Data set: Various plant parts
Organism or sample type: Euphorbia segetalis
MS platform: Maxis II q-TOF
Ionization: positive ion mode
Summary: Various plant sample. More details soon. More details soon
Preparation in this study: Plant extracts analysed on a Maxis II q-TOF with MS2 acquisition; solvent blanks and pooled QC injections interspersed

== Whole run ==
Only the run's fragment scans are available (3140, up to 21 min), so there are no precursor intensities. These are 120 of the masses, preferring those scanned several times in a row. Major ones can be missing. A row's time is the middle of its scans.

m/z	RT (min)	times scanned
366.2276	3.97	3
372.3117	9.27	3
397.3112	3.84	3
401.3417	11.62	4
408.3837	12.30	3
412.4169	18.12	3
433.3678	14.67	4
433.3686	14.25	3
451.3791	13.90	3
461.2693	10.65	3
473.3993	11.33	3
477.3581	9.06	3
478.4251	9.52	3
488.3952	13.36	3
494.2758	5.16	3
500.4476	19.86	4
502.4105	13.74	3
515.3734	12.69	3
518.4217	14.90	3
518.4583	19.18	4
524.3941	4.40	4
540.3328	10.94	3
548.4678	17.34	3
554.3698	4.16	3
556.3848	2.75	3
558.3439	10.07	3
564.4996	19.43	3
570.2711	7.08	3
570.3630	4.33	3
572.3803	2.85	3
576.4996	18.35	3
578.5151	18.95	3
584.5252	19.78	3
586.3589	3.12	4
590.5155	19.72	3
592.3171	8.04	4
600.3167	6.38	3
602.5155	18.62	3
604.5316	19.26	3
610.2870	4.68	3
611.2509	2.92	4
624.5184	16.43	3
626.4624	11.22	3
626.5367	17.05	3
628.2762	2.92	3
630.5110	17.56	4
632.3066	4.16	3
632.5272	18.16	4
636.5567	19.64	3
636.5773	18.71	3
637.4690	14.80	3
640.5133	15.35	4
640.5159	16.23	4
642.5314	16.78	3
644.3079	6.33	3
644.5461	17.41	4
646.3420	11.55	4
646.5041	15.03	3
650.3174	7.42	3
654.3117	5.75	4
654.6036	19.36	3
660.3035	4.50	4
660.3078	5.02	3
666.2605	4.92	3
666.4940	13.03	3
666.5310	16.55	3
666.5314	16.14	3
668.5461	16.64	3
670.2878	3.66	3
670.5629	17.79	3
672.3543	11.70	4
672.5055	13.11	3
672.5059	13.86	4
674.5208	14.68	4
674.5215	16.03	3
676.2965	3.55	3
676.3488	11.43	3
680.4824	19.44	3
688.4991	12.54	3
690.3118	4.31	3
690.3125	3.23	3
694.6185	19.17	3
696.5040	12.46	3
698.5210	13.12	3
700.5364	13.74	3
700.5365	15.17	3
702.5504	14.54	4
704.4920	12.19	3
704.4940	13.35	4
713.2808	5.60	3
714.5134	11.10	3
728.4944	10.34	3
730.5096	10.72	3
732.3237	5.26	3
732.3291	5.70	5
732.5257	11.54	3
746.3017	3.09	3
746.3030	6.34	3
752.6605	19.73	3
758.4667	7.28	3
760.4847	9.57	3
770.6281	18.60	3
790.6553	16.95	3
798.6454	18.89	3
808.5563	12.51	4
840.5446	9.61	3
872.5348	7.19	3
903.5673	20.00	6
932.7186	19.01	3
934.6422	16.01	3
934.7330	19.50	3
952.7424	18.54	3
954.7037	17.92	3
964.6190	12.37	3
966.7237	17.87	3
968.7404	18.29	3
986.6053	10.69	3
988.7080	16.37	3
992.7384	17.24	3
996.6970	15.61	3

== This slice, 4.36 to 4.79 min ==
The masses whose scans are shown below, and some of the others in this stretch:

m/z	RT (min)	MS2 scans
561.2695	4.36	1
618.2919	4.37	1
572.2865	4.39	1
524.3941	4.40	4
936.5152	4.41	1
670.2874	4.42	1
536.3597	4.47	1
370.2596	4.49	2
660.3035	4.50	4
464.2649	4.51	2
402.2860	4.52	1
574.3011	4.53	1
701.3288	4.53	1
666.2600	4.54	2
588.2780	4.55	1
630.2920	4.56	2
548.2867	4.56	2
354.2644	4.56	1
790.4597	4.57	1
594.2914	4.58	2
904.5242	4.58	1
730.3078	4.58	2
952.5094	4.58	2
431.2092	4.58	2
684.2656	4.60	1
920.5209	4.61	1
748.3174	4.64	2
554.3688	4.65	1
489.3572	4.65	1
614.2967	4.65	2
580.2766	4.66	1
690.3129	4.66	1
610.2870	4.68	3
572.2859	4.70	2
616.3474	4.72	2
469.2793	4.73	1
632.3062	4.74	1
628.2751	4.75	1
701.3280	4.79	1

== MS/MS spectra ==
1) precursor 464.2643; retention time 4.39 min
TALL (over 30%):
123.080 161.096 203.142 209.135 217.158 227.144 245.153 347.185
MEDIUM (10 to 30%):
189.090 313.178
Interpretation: C25H38NO7+; most likely C25H34O7 as [M+NH4]+. No structure assigned.
Fragment ions: 123.080: C8H11O+; 161.096: C11H13O+; 189.090: C12H13O2+; 203.142: C14H19O+; 217.158: C15H21O+; 245.153: C16H21O2+; 313.178: C20H25O3+; 347.185: C20H27O5+

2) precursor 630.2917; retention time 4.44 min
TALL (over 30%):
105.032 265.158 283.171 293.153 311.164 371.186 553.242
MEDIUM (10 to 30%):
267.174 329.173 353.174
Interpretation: C33H44NO11+; most likely C33H40O11 as [M+NH4]+. No structure assigned.
Fragment ions: 105.032: C7H5O+; 265.158: C19H21O+; 267.174: C19H23O+; 293.153: C20H21O2+; 311.164: C20H23O3+; 329.173: C20H25O4+; 353.174: C22H25O4+; 371.186: C22H27O5+; 553.242: C31H37O9+ (C2H7NO2 lost)

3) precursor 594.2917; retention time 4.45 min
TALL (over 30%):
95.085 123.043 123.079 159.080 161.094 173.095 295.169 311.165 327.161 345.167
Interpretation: C30H44NO11+; most likely C30H40O11 as [M+NH4]+. No structure assigned.
Fragment ions: 95.085: C7H11+; 123.043: C7H7O2+; 123.079: C8H11O+; 159.080: C11H11O+; 173.095: C12H13O+; 295.169: C20H23O2+; 311.165: C20H23O3+

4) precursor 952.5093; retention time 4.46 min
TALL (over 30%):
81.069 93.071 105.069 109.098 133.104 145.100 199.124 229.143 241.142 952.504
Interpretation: Small ions: 145.100 C11H13+, 105.069 C8H9+, 81.069 C6H9+.

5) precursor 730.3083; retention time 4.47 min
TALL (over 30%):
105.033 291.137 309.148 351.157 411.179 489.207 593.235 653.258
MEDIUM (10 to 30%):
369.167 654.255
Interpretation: Ion formula C37H48NO14+; adduct and structure open.
Fragment ions: 105.033: C7H5O+; 291.137: C20H19O2+; 309.148: C20H21O3+; 351.157: C22H23O4+; 369.167: C22H25O5+; 411.179: C24H27O6+; 593.235: C33H37O10+; 653.258: C35H41O12+ (C2H7NO2 lost); 654.255: C34H40NO12+ (C3H8O2 lost)

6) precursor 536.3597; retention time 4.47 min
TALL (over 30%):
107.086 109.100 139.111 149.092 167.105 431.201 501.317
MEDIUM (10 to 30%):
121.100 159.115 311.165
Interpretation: Tentative composition C30H50NO7+.

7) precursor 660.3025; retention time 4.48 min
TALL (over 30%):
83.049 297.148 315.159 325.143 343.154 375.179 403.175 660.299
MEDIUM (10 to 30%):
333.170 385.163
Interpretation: Small ions: 83.049 C5H7O+. Formula candidates: C34H46NO12+ 0.45.

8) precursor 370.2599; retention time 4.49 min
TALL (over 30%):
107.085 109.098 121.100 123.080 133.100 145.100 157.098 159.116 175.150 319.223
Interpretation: Ion formula C20H36NO5+; adduct and structure open.

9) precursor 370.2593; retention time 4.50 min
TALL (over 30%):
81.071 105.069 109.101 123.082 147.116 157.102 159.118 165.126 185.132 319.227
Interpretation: Ion formula C20H36NO5+; adduct and structure open.

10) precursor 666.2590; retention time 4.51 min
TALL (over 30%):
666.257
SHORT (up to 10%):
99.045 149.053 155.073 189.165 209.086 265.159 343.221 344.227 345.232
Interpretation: Unassigned.

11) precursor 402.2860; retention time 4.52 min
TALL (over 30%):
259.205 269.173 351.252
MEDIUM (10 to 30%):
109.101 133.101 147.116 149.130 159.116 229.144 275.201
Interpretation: C21H40NO6+; most likely C21H36O6 as [M+NH4]+. No structure assigned.
Fragment ions: 109.101: C8H13+; 147.116: C11H15+; 159.116: C12H15+; 229.144: C12H21O4+; 259.205: C18H27O+; 269.173: C15H25O4+; 275.201: C18H27O2+

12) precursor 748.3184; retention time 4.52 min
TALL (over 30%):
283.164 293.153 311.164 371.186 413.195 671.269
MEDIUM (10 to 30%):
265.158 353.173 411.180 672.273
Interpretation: Ion formula C37H50NO15+; adduct and structure open.
Fragment ions: 265.158: C19H21O+; 293.153: C20H21O2+; 311.164: C20H23O3+; 353.173: C22H25O4+; 371.186: C22H27O5+; 411.180: C24H27O6+; 413.195: C24H29O6+; 671.269: C35H43O13+ (C2H7NO2 lost)

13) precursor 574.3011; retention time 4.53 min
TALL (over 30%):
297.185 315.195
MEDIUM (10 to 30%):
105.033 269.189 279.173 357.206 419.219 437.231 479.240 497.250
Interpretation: C31H44NO9+; most likely C31H40O9 as [M+NH4]+. No structure assigned.
Fragment ions: 105.033: C7H5O+; 269.189: C19H25O+; 279.173: C20H23O+; 297.185: C20H25O2+; 315.195: C20H27O3+; 357.206: C22H29O4+; 437.231: C27H33O5+; 479.240: C29H35O6+; 497.250: C29H37O7+ (C2H7NO2 lost)

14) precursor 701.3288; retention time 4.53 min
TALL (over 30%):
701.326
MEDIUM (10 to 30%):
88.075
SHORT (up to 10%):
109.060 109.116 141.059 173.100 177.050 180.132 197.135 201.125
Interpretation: No confident match or formula.

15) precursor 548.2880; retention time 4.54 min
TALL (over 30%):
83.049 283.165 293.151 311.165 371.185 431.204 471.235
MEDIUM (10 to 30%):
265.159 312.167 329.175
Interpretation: C29H42NO9+; most likely C29H38O9 as [M+NH4]+. No structure assigned.
Candidates for C29H38O9 [M+NH4]+, with the chance of each: CC=C(C)C(=O)OC1C(OC(C)=O)C(C)=CC23OC2(CC(C)C3=O)C(=O)C(C)C(OC(C)=O)C2C1C2(C)C: 0.13; other: 0.87
Fragment ions: 83.049: C5H7O+; 265.159: C19H21O+; 329.175: C20H25O4+; 371.185: C22H27O5+; 431.204: C24H31O7+; 471.235: C27H35O7+ (C2H7NO2 lost)

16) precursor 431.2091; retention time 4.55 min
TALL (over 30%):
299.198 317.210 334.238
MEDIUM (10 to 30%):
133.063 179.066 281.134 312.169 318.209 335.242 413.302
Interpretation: Tentative composition C24H31O7+. A better scan would help confirm this. Some main peaks are unassigned, so the spectrum may be mixed.

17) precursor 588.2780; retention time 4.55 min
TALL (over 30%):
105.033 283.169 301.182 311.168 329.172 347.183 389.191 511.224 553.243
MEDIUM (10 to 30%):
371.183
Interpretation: Unassigned.

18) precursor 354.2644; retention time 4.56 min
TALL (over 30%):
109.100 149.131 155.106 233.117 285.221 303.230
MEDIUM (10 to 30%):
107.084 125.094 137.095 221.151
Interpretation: C20H36NO4+; most likely C20H32O4 as [M+NH4]+. No structure assigned.
Fragment ions: 107.084: C8H11+; 109.100: C8H13+; 137.095: C9H13O+; 149.131: C11H17+; 155.106: C9H15O2+

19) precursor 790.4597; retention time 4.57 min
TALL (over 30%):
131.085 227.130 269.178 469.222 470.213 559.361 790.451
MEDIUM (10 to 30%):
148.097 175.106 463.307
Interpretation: Small ions: 148.097 C6H14NO3+, 131.085 C10H11+.

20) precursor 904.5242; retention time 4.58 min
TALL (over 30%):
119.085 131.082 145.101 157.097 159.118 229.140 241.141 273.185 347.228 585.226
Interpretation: Small ions: 157.097 C7H13N2O2+, 145.101 C11H13+, 119.085 C9H11+.

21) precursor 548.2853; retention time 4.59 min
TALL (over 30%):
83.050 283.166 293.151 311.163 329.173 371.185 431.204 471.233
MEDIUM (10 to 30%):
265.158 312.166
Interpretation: C29H42NO9+; most likely C29H38O9 as [M+NH4]+. No structure assigned.
Candidates for C29H38O9 [M+NH4]+, with the chance of each: CC=C(C)C(=O)OC1C(OC(C)=O)C(C)=CC23OC2(CC(C)C3=O)C(=O)C(C)C(OC(C)=O)C2C1C2(C)C: 0.13; other: 0.87
Fragment ions: 265.158: C19H21O+; 311.163: C20H23O3+; 329.173: C20H25O4+; 371.185: C22H27O5+; 431.204: C24H31O7+

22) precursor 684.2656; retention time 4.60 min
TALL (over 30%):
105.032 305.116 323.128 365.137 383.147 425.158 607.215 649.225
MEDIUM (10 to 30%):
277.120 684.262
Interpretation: C35H42NO13+; most likely C35H38O13 as [M+NH4]+. No structure assigned. Class: Carboxylic acids and derivatives.
Fragment ions: 105.032: C7H5O+; 277.120: C19H17O2+; 305.116: C20H17O3+; 323.128: C20H19O4+; 365.137: C22H21O5+; 383.147: C22H23O6+; 425.158: C24H25O7+; 607.215: C33H35O11+ (C2H7NO2 lost); 649.225: C35H37O12+ (H2O + NH3 lost); 684.262: C35H42NO13+ (precursor)

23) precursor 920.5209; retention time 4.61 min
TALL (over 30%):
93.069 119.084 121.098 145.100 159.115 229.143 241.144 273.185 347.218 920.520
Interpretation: Small ions: 145.100 C11H13+, 93.069 C7H9+.

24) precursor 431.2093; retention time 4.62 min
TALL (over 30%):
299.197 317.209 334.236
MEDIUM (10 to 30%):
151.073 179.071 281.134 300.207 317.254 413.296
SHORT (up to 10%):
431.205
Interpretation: Tentative composition C24H31O7+. A better scan would help confirm this.

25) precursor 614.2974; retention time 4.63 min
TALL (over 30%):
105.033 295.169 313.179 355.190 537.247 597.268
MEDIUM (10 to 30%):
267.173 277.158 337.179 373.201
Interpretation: C33H44NO10+; most likely C33H40O10 as [M+NH4]+. No structure assigned.
Fragment ions: 105.033: C7H5O+; 267.173: C19H23O+; 277.158: C20H21O+; 295.169: C20H23O2+; 313.179: C20H25O3+; 337.179: C22H25O3+; 355.190: C22H27O4+; 373.201: C22H29O5+; 537.247: C31H37O8+ (C2H7NO2 lost); 597.268: C33H41O10+ (NH3 lost)

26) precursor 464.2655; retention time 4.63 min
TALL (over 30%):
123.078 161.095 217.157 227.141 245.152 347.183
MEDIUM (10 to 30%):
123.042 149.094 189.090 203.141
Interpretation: No annotation.

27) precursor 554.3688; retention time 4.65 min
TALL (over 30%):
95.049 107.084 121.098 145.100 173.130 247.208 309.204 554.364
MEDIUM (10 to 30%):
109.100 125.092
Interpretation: Tentative composition C30H52NO8+.

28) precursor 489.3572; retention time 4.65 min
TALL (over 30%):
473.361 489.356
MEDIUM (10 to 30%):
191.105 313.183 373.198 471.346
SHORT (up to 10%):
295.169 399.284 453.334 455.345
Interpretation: Ion formula C30H49O5+; adduct and structure open.

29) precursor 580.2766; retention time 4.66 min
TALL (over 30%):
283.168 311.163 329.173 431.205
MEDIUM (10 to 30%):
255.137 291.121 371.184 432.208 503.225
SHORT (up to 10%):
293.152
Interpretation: C29H42NO11+; most likely C29H38O11 as [M+NH4]+. No structure assigned.
Fragment ions: 255.137: C17H19O2+; 283.168: C19H23O2+; 291.121: C16H19O5+; 293.152: C20H21O2+; 311.163: C20H23O3+; 329.173: C20H25O4+; 371.184: C22H27O5+; 431.205: C24H31O7+; 503.225: C27H35O9+ (C2H7NO2 lost)

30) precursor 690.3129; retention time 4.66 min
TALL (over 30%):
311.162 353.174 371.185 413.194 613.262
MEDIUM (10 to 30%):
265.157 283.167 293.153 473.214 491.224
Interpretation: C35H48NO13+; most likely C35H44O13 as [M+NH4]+. No structure assigned.
Fragment ions: 293.153: C20H21O2+; 311.162: C20H23O3+; 353.174: C22H25O4+; 371.185: C22H27O5+; 413.194: C24H29O6+; 473.214: C26H33O8+; 491.224: C26H35O9+; 613.262: C33H41O11+ (C2H7NO2 lost)

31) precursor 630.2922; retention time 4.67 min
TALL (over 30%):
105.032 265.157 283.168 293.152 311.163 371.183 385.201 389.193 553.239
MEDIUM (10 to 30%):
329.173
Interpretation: C33H44NO11+; most likely C33H40O11 as [M+NH4]+. No structure assigned.
Fragment ions: 105.032: C7H5O+; 265.157: C19H21O+; 283.168: C19H23O2+; 293.152: C20H21O2+; 311.163: C20H23O3+; 329.173: C20H25O4+; 371.183: C22H27O5+; 385.201: C23H29O5+; 553.239: C31H37O9+ (C2H7NO2 lost)

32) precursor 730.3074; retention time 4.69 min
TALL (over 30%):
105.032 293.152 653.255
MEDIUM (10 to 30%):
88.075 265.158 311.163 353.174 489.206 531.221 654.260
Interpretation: [M+NH4]+ of C37H44O14; probably C=C1C(OC(C)=O)C(OC(=O)c2ccccc2)C(=O)C(C)(C)C=CC(C)C(=O)C2(OC(C)=O)CC(C)(OC(C)=O)C(OC(C)=O)C2C1OC(C)=O or a near isomer.
Fragment ions: 265.158: C19H21O+; 293.152: C20H21O2+; 311.163: C20H23O3+; 353.174: C22H25O4+; 531.221: C28H35O10+; 653.255: C35H41O12+ (C2H7NO2 lost)

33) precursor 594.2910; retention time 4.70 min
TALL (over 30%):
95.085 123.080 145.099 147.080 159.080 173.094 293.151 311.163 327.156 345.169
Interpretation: C30H44NO11+; most likely C30H40O11 as [M+NH4]+. No structure assigned.

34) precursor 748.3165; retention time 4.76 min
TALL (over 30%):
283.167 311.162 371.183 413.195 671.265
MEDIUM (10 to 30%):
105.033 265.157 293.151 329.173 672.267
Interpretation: C37H50NO15+; most likely C37H46O15 as [M+NH4]+. No structure assigned.
Fragment ions: 105.033: C7H5O+; 265.157: C19H21O+; 293.151: C20H21O2+; 329.173: C20H25O4+; 413.195: C24H29O6+; 671.265: C35H43O13+ (C2H7NO2 lost)

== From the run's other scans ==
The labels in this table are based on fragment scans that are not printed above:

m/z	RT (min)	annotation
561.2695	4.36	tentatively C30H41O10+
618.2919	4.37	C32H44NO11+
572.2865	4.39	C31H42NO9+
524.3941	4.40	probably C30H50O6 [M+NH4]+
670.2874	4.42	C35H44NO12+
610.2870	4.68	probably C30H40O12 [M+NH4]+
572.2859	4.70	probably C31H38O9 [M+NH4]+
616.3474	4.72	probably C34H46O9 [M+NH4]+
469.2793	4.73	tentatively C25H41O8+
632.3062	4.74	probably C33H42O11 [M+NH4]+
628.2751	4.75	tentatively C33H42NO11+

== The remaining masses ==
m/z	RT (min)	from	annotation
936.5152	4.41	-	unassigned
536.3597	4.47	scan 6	tentatively C30H50NO7+
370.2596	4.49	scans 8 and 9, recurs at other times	probably C20H36NO5+ (perhaps background, or a peak's tail)
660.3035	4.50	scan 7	unassigned
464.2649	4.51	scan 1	probably C25H34O7 [M+NH4]+
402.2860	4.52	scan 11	probably C21H36O6 [M+NH4]+
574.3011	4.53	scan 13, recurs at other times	probably C31H40O9 [M+NH4]+ (perhaps background, or a peak's tail)
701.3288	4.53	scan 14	unassigned
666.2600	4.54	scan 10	unassigned
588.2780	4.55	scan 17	unassigned
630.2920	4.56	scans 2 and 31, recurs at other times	probably C33H40O11 [M+NH4]+ (perhaps background, or a peak's tail)
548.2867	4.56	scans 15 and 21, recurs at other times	probably C29H38O9 [M+NH4]+ (perhaps background, or a peak's tail)
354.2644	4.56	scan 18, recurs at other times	probably C20H32O4 [M+NH4]+ (perhaps background, or a peak's tail)
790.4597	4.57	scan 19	unassigned
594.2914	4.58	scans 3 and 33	probably C30H40O11 [M+NH4]+
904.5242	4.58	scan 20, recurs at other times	unassigned (perhaps background, or a peak's tail)
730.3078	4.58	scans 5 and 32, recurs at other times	likely C=C1C(OC(C)=O)C(OC(=O)c2ccccc2)C(=O)C(C)(C)C=CC(C)C(=O)C2(OC(C)=O)CC(C)(OC(C)=O)C(OC(C)=O)C2C1OC(C)=O or an isomer, C37H44O14 [M+NH4]+ (perhaps background, or a peak's tail)
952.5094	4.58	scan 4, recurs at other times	unassigned (perhaps background, or a peak's tail)
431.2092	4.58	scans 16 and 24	tentatively C24H31O7+ (the spectrum may be mixed)
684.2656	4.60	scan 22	probably C35H38O13 [M+NH4]+
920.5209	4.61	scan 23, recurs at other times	unassigned (perhaps background, or a peak's tail)
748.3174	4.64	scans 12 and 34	probably C37H46O15 [M+NH4]+
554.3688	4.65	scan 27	tentatively C30H52NO8+
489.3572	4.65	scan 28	probably C30H49O5+
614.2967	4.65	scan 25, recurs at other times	probably C33H40O10 [M+NH4]+ (perhaps background, or a peak's tail)
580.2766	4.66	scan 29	probably C29H38O11 [M+NH4]+
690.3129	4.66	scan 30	probably C35H44O13 [M+NH4]+
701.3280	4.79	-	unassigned